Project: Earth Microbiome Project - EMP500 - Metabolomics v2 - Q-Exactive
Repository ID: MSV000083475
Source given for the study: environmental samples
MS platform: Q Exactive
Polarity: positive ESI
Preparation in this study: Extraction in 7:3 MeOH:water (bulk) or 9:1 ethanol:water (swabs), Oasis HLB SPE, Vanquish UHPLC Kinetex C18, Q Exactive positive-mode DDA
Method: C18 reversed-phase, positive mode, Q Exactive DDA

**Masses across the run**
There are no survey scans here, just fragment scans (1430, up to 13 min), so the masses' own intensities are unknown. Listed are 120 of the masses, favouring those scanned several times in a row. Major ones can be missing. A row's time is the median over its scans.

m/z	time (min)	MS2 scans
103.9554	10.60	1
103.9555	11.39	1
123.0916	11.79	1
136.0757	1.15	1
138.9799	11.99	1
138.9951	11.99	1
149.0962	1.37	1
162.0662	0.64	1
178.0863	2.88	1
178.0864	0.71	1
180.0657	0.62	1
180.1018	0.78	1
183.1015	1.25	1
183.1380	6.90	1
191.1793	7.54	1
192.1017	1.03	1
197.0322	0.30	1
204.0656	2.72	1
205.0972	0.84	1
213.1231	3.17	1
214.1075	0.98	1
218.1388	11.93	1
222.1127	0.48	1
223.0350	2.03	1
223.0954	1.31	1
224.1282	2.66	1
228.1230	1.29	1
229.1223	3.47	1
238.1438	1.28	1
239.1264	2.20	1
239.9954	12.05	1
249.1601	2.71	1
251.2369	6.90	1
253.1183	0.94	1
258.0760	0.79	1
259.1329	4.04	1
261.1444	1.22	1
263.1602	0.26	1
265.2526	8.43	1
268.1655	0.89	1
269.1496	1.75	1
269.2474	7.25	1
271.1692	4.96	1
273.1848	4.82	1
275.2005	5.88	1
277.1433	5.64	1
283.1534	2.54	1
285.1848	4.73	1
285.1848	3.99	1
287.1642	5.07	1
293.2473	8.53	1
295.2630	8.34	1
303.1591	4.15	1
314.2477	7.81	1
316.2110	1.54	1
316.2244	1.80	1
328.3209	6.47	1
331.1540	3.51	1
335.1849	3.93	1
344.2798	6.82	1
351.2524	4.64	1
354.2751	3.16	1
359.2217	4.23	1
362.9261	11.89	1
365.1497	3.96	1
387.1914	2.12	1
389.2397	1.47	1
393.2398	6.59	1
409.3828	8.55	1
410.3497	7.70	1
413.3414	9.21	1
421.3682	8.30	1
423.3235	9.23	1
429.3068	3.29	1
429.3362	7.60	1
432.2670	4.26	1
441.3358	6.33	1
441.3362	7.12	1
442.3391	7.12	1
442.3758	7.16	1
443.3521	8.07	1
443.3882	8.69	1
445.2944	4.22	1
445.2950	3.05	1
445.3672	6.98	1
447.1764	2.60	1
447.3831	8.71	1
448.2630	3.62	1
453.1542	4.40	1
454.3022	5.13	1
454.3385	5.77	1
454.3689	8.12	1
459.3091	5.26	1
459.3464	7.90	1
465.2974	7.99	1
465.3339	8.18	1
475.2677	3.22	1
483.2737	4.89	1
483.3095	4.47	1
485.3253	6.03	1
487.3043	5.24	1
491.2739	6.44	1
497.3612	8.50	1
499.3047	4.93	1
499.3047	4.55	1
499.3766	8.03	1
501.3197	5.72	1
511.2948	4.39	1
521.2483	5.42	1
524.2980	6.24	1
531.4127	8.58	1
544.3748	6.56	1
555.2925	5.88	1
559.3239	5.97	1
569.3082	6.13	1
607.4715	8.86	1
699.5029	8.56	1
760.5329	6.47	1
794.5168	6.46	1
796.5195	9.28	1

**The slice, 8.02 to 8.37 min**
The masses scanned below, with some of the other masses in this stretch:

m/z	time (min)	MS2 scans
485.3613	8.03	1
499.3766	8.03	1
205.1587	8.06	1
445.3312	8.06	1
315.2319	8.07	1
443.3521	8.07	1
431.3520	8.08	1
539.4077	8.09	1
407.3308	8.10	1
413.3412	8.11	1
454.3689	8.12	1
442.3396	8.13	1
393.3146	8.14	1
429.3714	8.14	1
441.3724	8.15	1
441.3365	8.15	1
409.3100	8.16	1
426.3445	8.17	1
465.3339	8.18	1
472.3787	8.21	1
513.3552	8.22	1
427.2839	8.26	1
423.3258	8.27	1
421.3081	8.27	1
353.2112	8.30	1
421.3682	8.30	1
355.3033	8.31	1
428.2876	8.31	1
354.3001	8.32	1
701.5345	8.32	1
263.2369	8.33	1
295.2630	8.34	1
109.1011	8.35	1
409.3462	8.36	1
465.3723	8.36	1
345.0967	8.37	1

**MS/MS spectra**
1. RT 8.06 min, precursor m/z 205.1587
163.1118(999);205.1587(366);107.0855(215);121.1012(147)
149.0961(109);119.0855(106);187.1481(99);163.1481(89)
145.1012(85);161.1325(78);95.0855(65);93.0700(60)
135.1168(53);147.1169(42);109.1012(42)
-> Composition C14H21O+; not identified further.
Annotated peaks:
- 205.1587 = C14H21O+ (precursor)
- 187.1481 = C14H19+
- 163.1481 = C12H19+
- 163.1118 = C11H15O+
- 149.0961 = C10H13O+
- 119.0855 = C9H11+
- 109.1012 = C8H13+
- 107.0855 = C8H11+
- 95.0855 = C7H11+
- 93.0700 = C7H9+

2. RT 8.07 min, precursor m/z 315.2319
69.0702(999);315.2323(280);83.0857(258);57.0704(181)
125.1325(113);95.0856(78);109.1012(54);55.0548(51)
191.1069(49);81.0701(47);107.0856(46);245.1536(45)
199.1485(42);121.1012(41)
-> Composition C21H31O2+; not identified further.
Annotated peaks:
- 315.2323 = C21H31O2+ (precursor)
- 245.1536 = C16H21O2+
- 199.1485 = C15H19+
- 191.1069 = C12H15O2+
- 125.1325 = C9H17+
- 109.1012 = C8H13+
- 107.0856 = C8H11+
- 95.0856 = C7H11+
- 83.0857 = C6H11+
- 81.0701 = C6H9+
- 69.0702 = C5H9+
- 57.0704 = C4H9+
- 55.0548 = C4H7+

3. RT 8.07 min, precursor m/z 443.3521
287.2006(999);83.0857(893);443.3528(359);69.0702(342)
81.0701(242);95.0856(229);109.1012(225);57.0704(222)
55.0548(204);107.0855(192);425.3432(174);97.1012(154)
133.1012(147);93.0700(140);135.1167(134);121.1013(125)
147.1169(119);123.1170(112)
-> Level 3: related to the [M+H]+ ion of Ergosterol peroxide, CC(C)C(C)C=CC(C)C1CCC2C1(C)CCC1C23C=CC2(CC(O)CCC12C)OO3, with +CH2 (+14.0157 Da). (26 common, 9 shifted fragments) Likely C29H46O3, observed as [M+H]+. Treat the relationship as a lead only.
Annotated peaks:
- 443.3528 = C29H47O3+ (precursor)
- 109.1012 = C8H13+
- 107.0855 = C8H11+
- 97.1012 = C7H13+
- 95.0856 = C7H11+
- 93.0700 = C7H9+
- 83.0857 = C6H11+
- 81.0701 = C6H9+
- 69.0702 = C5H9+
- 57.0704 = C4H9+
- 55.0548 = C4H7+

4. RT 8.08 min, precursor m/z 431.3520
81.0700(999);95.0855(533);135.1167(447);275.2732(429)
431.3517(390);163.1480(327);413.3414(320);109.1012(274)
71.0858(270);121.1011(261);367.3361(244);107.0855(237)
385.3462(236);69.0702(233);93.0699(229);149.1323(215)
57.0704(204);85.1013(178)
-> Composition C28H47O3+; not identified further.
Annotated peaks:
- 431.3517 = C28H47O3+ (precursor)
- 413.3414 = C28H45O2+
- 385.3462 = C27H45O+
- 367.3361 = C27H43+
- 275.2732 = C20H35+
- 163.1480 = C12H19+
- 149.1323 = C11H17+
- 109.1012 = C8H13+
- 107.0855 = C8H11+
- 95.0855 = C7H11+
- 93.0699 = C7H9+
- 85.1013 = C6H13+
- 81.0700 = C6H9+
- 71.0858 = C5H11+
- 69.0702 = C5H9+
- 57.0704 = C4H9+

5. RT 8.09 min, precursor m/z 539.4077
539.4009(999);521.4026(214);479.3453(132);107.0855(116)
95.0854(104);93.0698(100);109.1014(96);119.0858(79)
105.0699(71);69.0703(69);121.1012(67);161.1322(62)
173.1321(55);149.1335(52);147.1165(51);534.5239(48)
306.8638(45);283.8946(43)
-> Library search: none. No confident formula. Fragments with one fitting formula: 119.0858 C9H11+, 109.1014 C8H13+, 107.0855 C8H11+, 105.0699 C8H9+, 95.0854 C7H11+, 93.0698 C7H9+, 69.0703 C5H9+.

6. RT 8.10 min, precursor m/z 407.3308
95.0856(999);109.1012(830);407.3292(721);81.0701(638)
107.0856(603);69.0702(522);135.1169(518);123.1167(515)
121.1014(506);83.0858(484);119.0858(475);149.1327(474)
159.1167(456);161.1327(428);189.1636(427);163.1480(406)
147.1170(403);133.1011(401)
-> Appears at about the same time as scan 3, and together they fit one molecule, C29H46O3, as [M+H]+ there and [M+H-2H2O]+ here. So this ion is probably C29H43O+.
Annotated peaks:
- 407.3292 = C29H43O+ (precursor)
- 189.1636 = C14H21+
- 163.1480 = C12H19+
- 149.1327 = C11H17+
- 119.0858 = C9H11+
- 109.1012 = C8H13+
- 107.0856 = C8H11+
- 95.0856 = C7H11+
- 83.0858 = C6H11+
- 81.0701 = C6H9+
- 69.0702 = C5H9+

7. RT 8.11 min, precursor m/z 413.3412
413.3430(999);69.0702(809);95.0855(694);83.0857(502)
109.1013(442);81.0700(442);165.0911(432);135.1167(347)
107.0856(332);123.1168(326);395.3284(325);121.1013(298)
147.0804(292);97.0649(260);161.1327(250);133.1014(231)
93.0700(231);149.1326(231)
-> Tentative composition C28H45O2+.
Annotated peaks:
- 413.3430 = C28H45O2+ (precursor)
- 165.0911 = C10H13O2+
- 149.1326 = C11H17+
- 147.0804 = C10H11O+
- 109.1013 = C8H13+
- 107.0856 = C8H11+
- 97.0649 = C6H9O+
- 95.0855 = C7H11+
- 93.0700 = C7H9+
- 83.0857 = C6H11+
- 81.0700 = C6H9+
- 69.0702 = C5H9+

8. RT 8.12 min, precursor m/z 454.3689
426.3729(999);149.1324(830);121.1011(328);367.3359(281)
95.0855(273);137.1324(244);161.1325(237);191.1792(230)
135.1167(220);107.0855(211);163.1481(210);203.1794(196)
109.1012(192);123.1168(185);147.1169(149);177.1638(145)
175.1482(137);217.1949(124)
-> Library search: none. Tentative formulas, best first: C30H48NO2+, score 0.57. Under C30H48NO2+: assigned product ions: 426.3729 C29H48NO+, 367.3359 C27H43+, 217.1949 C16H25+, 203.1794 C15H23+, 191.1792 C14H23+, 177.1638 C13H21+, 175.1482 C13H19+, 163.1481 C12H19+, 149.1324 C11H17+, 137.1324 C10H17+, 109.1012 C8H13+, 107.0855 C8H11+, 95.0855 C7H11+.

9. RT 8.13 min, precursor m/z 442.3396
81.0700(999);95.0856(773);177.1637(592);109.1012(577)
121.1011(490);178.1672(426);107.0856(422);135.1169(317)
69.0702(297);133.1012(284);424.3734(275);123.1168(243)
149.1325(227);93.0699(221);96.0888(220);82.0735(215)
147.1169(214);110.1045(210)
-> Composition C29H45O3+; not identified further. The selected precursor is its M+1 isotope peak.

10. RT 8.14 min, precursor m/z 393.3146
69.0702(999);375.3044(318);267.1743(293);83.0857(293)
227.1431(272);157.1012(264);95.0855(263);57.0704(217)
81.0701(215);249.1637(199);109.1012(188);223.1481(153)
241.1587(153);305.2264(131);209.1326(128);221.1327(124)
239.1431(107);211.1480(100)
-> Composition C28H41O+; not identified further.
Annotated peaks:
- 375.3044 = C28H39+
- 305.2264 = C23H29+
- 267.1743 = C19H23O+
- 249.1637 = C19H21+
- 241.1587 = C17H21O+
- 239.1431 = C17H19O+
- 227.1431 = C16H19O+
- 223.1481 = C17H19+
- 221.1327 = C17H17+
- 211.1480 = C16H19+
- 209.1326 = C16H17+
- 157.1012 = C12H13+
- 109.1012 = C8H13+
- 95.0855 = C7H11+
- 83.0857 = C6H11+
- 81.0701 = C6H9+
- 69.0702 = C5H9+
- 57.0704 = C4H9+

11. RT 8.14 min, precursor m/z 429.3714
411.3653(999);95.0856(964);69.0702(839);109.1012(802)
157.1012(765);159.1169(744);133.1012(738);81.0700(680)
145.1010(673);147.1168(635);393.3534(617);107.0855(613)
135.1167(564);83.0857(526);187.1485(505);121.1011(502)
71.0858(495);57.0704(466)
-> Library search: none. No confident formula. Fragments with one fitting formula: 157.1012 C12H13+, 109.1012 C8H13+, 107.0855 C8H11+, 95.0856 C7H11+, 83.0857 C6H11+, 81.0700 C6H9+, 71.0858 C5H11+, 69.0702 C5H9+, 57.0704 C4H9+.

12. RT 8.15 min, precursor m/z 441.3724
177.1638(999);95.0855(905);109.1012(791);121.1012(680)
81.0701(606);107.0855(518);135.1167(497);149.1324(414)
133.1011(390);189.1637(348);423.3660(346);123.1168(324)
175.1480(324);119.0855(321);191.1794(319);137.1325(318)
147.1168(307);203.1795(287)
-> C30H49O2+; most likely C30H48O2 as [M+H]+. No structure assigned. Likely class: Prenol lipids.
Structure candidates, most likely first:
- 0.28 Soyaspongenol C, CC1(C)C=CC2(C)CCC3(C)C(=CCC4C5(C)CCC(O)C(C)(CO)C5CCC43C)C2C1 as [M+H]+
- 0.08 soyasapogenol B, CC1(C)CC(O)C2(C)CCC3(C)C(=CCC4C5(C)CCC(O)C(C)(CO)C5CCC43C)C2C1 as [M+H-H2O]+
- 0.03 CC1C(=O)CCC2C1(C)CCC1C2(C)CCC2(C)C3CC(C)(CO)CCC3(CO)CCC12C as [M+H-H2O]+
- 0.61 not listed
Annotated peaks:
- 203.1795 = C15H23+
- 191.1794 = C14H23+
- 189.1637 = C14H21+
- 177.1638 = C13H21+
- 175.1480 = C13H19+
- 149.1324 = C11H17+
- 137.1325 = C10H17+
- 119.0855 = C9H11+
- 109.1012 = C8H13+
- 107.0855 = C8H11+
- 95.0855 = C7H11+
- 81.0701 = C6H9+

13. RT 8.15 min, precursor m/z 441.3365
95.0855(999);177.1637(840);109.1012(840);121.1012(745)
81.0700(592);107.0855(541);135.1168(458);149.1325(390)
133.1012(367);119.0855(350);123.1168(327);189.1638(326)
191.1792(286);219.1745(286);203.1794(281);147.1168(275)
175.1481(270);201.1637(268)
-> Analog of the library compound (C=C(C)C1CCC2(COC(C)=O)CCC3(C)C(CCC4C5(C)CCC(=O)C(C)(C)C5CCC43C)C12); mass difference -42.0470, -C3H6. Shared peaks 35, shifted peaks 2. Likely C29H44O3, observed as [M+H]+. The formula is firmer than the structure.
Annotated peaks:
- 203.1794 = C15H23+
- 201.1637 = C15H21+
- 189.1638 = C14H21+
- 177.1637 = C13H21+
- 175.1481 = C13H19+
- 149.1325 = C11H17+
- 119.0855 = C9H11+
- 109.1012 = C8H13+
- 107.0855 = C8H11+
- 95.0855 = C7H11+
- 81.0700 = C6H9+

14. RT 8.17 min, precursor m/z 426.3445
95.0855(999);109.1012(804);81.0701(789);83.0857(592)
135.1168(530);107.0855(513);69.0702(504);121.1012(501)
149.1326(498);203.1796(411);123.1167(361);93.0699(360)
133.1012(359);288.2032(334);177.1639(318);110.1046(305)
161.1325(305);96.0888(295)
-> Composition C29H45O2+; not identified further. The selected precursor is its M+1 isotope peak.

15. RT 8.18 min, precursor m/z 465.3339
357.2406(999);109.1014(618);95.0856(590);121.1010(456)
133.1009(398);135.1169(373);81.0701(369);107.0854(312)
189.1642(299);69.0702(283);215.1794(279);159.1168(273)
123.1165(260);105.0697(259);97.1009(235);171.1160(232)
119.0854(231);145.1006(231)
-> C29H46NaO3+; most likely C29H46O3 as [M+Na]+. No structure assigned. Likely class: Steroids and steroid derivatives. This ion alone may not settle the call.
Annotated peaks:
- 357.2406 = C21H34NaO3+
- 215.1794 = C16H23+
- 189.1642 = C14H21+
- 171.1160 = C13H15+
- 119.0854 = C9H11+
- 109.1014 = C8H13+
- 107.0854 = C8H11+
- 105.0697 = C8H9+
- 97.1009 = C7H13+
- 95.0856 = C7H11+
- 81.0701 = C6H9+
- 69.0702 = C5H9+

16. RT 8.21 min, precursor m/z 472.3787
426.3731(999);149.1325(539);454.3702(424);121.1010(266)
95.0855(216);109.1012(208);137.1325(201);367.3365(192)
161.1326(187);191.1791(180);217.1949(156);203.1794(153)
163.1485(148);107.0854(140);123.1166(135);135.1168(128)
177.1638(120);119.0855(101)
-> C30H50NO3+; most likely C30H49NO3 as [M+H]+. No structure assigned.
Annotated peaks:
- 426.3731 = C29H48NO+
- 367.3365 = C27H43+
- 217.1949 = C16H25+
- 203.1794 = C15H23+
- 191.1791 = C14H23+
- 177.1638 = C13H21+
- 163.1485 = C12H19+
- 149.1325 = C11H17+
- 137.1325 = C10H17+
- 119.0855 = C9H11+
- 109.1012 = C8H13+
- 107.0854 = C8H11+
- 95.0855 = C7H11+

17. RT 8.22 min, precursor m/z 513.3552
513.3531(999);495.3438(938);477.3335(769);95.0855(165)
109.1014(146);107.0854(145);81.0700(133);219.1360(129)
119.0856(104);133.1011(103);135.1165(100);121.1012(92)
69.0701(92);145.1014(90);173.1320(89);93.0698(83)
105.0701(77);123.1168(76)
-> C30H50NaO5+; most likely C30H50O5 as [M+Na]+. No structure assigned.
Annotated peaks:
- 513.3531 = C30H50NaO5+ (precursor)
- 495.3438 = C30H48NaO4+
- 219.1360 = C12H20NaO2+
- 119.0856 = C9H11+
- 109.1014 = C8H13+
- 107.0854 = C8H11+
- 105.0701 = C8H9+
- 95.0855 = C7H11+
- 93.0698 = C7H9+
- 81.0700 = C6H9+
- 69.0701 = C5H9+

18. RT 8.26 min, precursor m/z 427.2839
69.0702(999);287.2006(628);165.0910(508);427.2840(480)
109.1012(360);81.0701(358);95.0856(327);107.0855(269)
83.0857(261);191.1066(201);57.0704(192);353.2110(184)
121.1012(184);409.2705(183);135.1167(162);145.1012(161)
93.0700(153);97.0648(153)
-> Composition C27H39O4+; not identified further.
Annotated peaks:
- 427.2840 = C27H39O4+ (precursor)
- 353.2110 = C23H29O3+
- 287.2006 = C19H27O2+
- 191.1066 = C12H15O2+
- 165.0910 = C10H13O2+
- 109.1012 = C8H13+
- 107.0855 = C8H11+
- 97.0648 = C6H9O+
- 95.0856 = C7H11+
- 93.0700 = C7H9+
- 83.0857 = C6H11+
- 81.0701 = C6H9+
- 69.0702 = C5H9+
- 57.0704 = C4H9+

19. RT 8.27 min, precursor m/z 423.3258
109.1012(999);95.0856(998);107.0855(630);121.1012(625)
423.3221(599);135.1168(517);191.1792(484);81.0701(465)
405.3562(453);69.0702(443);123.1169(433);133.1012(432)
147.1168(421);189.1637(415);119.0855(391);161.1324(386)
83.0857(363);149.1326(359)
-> Level 3: related to the [M+H-H2O]+ ion of Trametenolic acid, CC(C)=CCCC(C(=O)O)C1CCC2(C)C3=C(CCC12C)C1(C)CCC(O)C(C)(C)C1CC3, with -CH4 (-16.0313 Da). 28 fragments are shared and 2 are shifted. Ion formula C29H43O2+. The link is tentative.
Annotated peaks:
- 423.3221 = C29H43O2+ (precursor)
- 191.1792 = C14H23+
- 189.1637 = C14H21+
- 149.1326 = C11H17+
- 119.0855 = C9H11+
- 109.1012 = C8H13+
- 107.0855 = C8H11+
- 95.0856 = C7H11+
- 83.0857 = C6H11+
- 81.0701 = C6H9+
- 69.0702 = C5H9+

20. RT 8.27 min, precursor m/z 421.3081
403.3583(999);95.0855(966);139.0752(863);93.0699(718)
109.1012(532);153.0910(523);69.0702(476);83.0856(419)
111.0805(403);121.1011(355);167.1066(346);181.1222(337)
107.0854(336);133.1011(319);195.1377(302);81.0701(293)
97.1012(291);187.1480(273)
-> C27H42NaO2+; most likely C27H42O2 as [M+Na]+. No structure assigned. Likely class: Steroids and steroid derivatives. This ion alone may not settle the call.
Annotated peaks:
- 195.1377 = C12H19O2+
- 187.1480 = C14H19+
- 181.1222 = C11H17O2+
- 167.1066 = C10H15O2+
- 153.0910 = C9H13O2+
- 139.0752 = C8H11O2+
- 111.0805 = C7H11O+
- 109.1012 = C8H13+
- 107.0854 = C8H11+
- 97.1012 = C7H13+
- 95.0855 = C7H11+
- 93.0699 = C7H9+
- 83.0856 = C6H11+
- 81.0701 = C6H9+
- 69.0702 = C5H9+

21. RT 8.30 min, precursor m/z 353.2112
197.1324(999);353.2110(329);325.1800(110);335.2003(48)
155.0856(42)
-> Composition C23H29O3+; not identified further.
Annotated peaks:
- 353.2110 = C23H29O3+ (precursor)
- 335.2003 = C23H27O2+
- 325.1800 = C21H25O3+
- 197.1324 = C15H17+
- 155.0856 = C12H11+

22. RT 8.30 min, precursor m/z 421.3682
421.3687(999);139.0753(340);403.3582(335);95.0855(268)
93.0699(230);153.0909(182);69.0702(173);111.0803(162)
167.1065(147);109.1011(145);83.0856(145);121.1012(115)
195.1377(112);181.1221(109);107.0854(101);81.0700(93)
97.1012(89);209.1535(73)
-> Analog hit: Cholestan-3-One | CC(C)CCCC(C)C1CCC2C3CCC4CC(=O)CCC4(C)C3CCC12C | [M+H]+ | delta +34.0055 | +H2O2. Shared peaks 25, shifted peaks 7. That gives C27H48O3 ([M+H]+). The formula is firmer than the structure.
Annotated peaks:
- 421.3687 = C27H49O3+ (precursor)
- 209.1535 = C13H21O2+
- 195.1377 = C12H19O2+
- 181.1221 = C11H17O2+
- 167.1065 = C10H15O2+
- 153.0909 = C9H13O2+
- 139.0753 = C8H11O2+
- 109.1011 = C8H13+
- 107.0854 = C8H11+
- 97.1012 = C7H13+
- 95.0855 = C7H11+
- 93.0699 = C7H9+
- 83.0856 = C6H11+
- 81.0700 = C6H9+
- 69.0702 = C5H9+

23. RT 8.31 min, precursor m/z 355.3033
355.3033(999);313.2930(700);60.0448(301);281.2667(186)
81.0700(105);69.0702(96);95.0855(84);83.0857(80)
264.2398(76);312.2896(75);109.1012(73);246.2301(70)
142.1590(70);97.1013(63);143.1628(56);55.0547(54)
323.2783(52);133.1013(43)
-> Composition C21H40NO3+; not identified further. The selected precursor is its M+1 isotope peak.

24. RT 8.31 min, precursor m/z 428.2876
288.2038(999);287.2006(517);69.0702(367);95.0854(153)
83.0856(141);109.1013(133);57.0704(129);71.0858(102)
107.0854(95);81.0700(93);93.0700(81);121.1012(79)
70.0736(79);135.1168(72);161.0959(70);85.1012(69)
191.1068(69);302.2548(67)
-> Composition C27H39O4+; not identified further. The selected precursor is its M+1 isotope peak.

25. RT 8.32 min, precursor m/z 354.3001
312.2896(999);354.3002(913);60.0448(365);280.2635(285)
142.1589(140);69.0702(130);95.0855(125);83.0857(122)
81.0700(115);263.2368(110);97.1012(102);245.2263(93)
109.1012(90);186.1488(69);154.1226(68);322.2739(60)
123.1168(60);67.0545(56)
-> Composition C21H40NO3+; not identified further. Likely class: Fatty Acyls.
Annotated peaks:
- 354.3002 = C21H40NO3+ (precursor)
- 322.2739 = C20H36NO2+
- 312.2896 = C19H38NO2+
- 280.2635 = C18H34NO+
- 263.2368 = C18H31O+
- 245.2263 = C18H29+
- 186.1488 = C10H20NO2+
- 154.1226 = C9H16NO+
- 142.1589 = C9H20N+
- 109.1012 = C8H13+
- 97.1012 = C7H13+
- 95.0855 = C7H11+
- 83.0857 = C6H11+
- 81.0700 = C6H9+
- 69.0702 = C5H9+
- 67.0545 = C5H7+
- 60.0448 = C2H6NO+

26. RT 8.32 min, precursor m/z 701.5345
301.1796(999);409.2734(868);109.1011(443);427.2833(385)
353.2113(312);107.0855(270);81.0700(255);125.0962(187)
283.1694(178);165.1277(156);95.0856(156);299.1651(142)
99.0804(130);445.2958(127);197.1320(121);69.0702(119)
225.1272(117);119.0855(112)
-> Tentative composition C43H73O7+.
Annotated peaks:
- 445.2958 = C27H41O5+
- 427.2833 = C27H39O4+
- 353.2113 = C23H29O3+
- 301.1796 = C19H25O3+
- 299.1651 = C19H23O3+
- 283.1694 = C19H23O2+
- 225.1272 = C16H17O+
- 197.1320 = C15H17+
- 165.1277 = C11H17O+
- 125.0962 = C8H13O+
- 119.0855 = C9H11+
- 109.1011 = C8H13+
- 107.0855 = C8H11+
- 99.0804 = C6H11O+
- 95.0856 = C7H11+
- 81.0700 = C6H9+
- 69.0702 = C5H9+

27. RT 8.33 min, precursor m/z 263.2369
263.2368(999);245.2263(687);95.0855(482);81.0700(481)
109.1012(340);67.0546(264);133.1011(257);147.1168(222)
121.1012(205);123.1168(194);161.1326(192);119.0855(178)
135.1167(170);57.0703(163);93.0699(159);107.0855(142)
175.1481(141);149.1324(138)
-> Composition C18H31O+; not identified further. Likely class: Fatty Acyls.
Annotated peaks:
- 263.2368 = C18H31O+ (precursor)
- 245.2263 = C18H29+
- 175.1481 = C13H19+
- 149.1324 = C11H17+
- 119.0855 = C9H11+
- 109.1012 = C8H13+
- 107.0855 = C8H11+
- 95.0855 = C7H11+
- 93.0699 = C7H9+
- 81.0700 = C6H9+
- 67.0546 = C5H7+
- 57.0703 = C4H9+

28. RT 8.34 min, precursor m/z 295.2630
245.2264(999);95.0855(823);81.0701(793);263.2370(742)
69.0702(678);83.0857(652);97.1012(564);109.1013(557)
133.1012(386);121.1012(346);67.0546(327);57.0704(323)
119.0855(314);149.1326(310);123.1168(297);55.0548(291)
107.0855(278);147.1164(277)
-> A weak lead: FA 18:1;O methyl ester, C19H36O3, [M+H-H2O]+.
Annotated peaks:
- 263.2370 = C18H31O+
- 245.2264 = C18H29+
- 149.1326 = C11H17+
- 119.0855 = C9H11+
- 109.1013 = C8H13+
- 107.0855 = C8H11+
- 97.1012 = C7H13+
- 95.0855 = C7H11+
- 83.0857 = C6H11+
- 81.0701 = C6H9+
- 69.0702 = C5H9+
- 67.0546 = C5H7+
- 57.0704 = C4H9+
- 55.0548 = C4H7+

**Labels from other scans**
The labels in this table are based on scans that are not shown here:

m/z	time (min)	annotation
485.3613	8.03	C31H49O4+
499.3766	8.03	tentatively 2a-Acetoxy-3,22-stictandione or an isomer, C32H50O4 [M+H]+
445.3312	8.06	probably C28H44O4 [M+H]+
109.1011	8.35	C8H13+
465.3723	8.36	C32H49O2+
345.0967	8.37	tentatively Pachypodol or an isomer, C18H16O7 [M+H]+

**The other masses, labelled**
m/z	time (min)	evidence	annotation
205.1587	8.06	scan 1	C14H21O+
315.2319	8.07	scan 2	C21H31O2+
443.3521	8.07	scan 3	probably C29H46O3 [M+H]+
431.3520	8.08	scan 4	C28H47O3+
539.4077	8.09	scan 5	unknown
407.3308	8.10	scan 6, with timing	probably [M+H-2H2O]+ of the molecule that gives 443.3521 (C29H46O3)
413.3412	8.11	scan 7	tentatively C28H45O2+
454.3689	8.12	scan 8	unknown
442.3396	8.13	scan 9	perhaps an isotope peak of C29H45O3+
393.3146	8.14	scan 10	C28H41O+
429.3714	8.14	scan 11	unknown
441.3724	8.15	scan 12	probably C30H48O2 [M+H]+
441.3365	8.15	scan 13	probably C29H44O3 [M+H]+
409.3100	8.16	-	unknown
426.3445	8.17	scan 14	perhaps an isotope peak of C29H45O2+
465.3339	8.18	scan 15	probably C29H46O3 [M+Na]+
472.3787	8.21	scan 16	probably C30H49NO3 [M+H]+
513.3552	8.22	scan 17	probably C30H50O5 [M+Na]+
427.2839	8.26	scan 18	C27H39O4+
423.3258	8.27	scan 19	C29H43O2+
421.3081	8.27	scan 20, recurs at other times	probably C27H42O2 [M+Na]+ (perhaps background, or a peak's tail)
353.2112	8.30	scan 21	C23H29O3+
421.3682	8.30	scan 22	probably C27H48O3 [M+H]+
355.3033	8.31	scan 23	perhaps an isotope peak of C21H40NO3+
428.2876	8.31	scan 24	perhaps an isotope peak of C27H39O4+
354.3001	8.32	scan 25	C21H40NO3+
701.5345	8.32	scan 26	tentatively C43H73O7+
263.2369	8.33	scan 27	C18H31O+
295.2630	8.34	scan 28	tentatively FA 18:1;O methyl ester, C19H36O3 [M+H-H2O]+
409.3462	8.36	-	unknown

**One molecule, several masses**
- At 8.07 min, 2 masses probably come from one molecule, C29H46O3: 443.3521 [M+H]+ and 407.3308 [M+H-2H2O]+.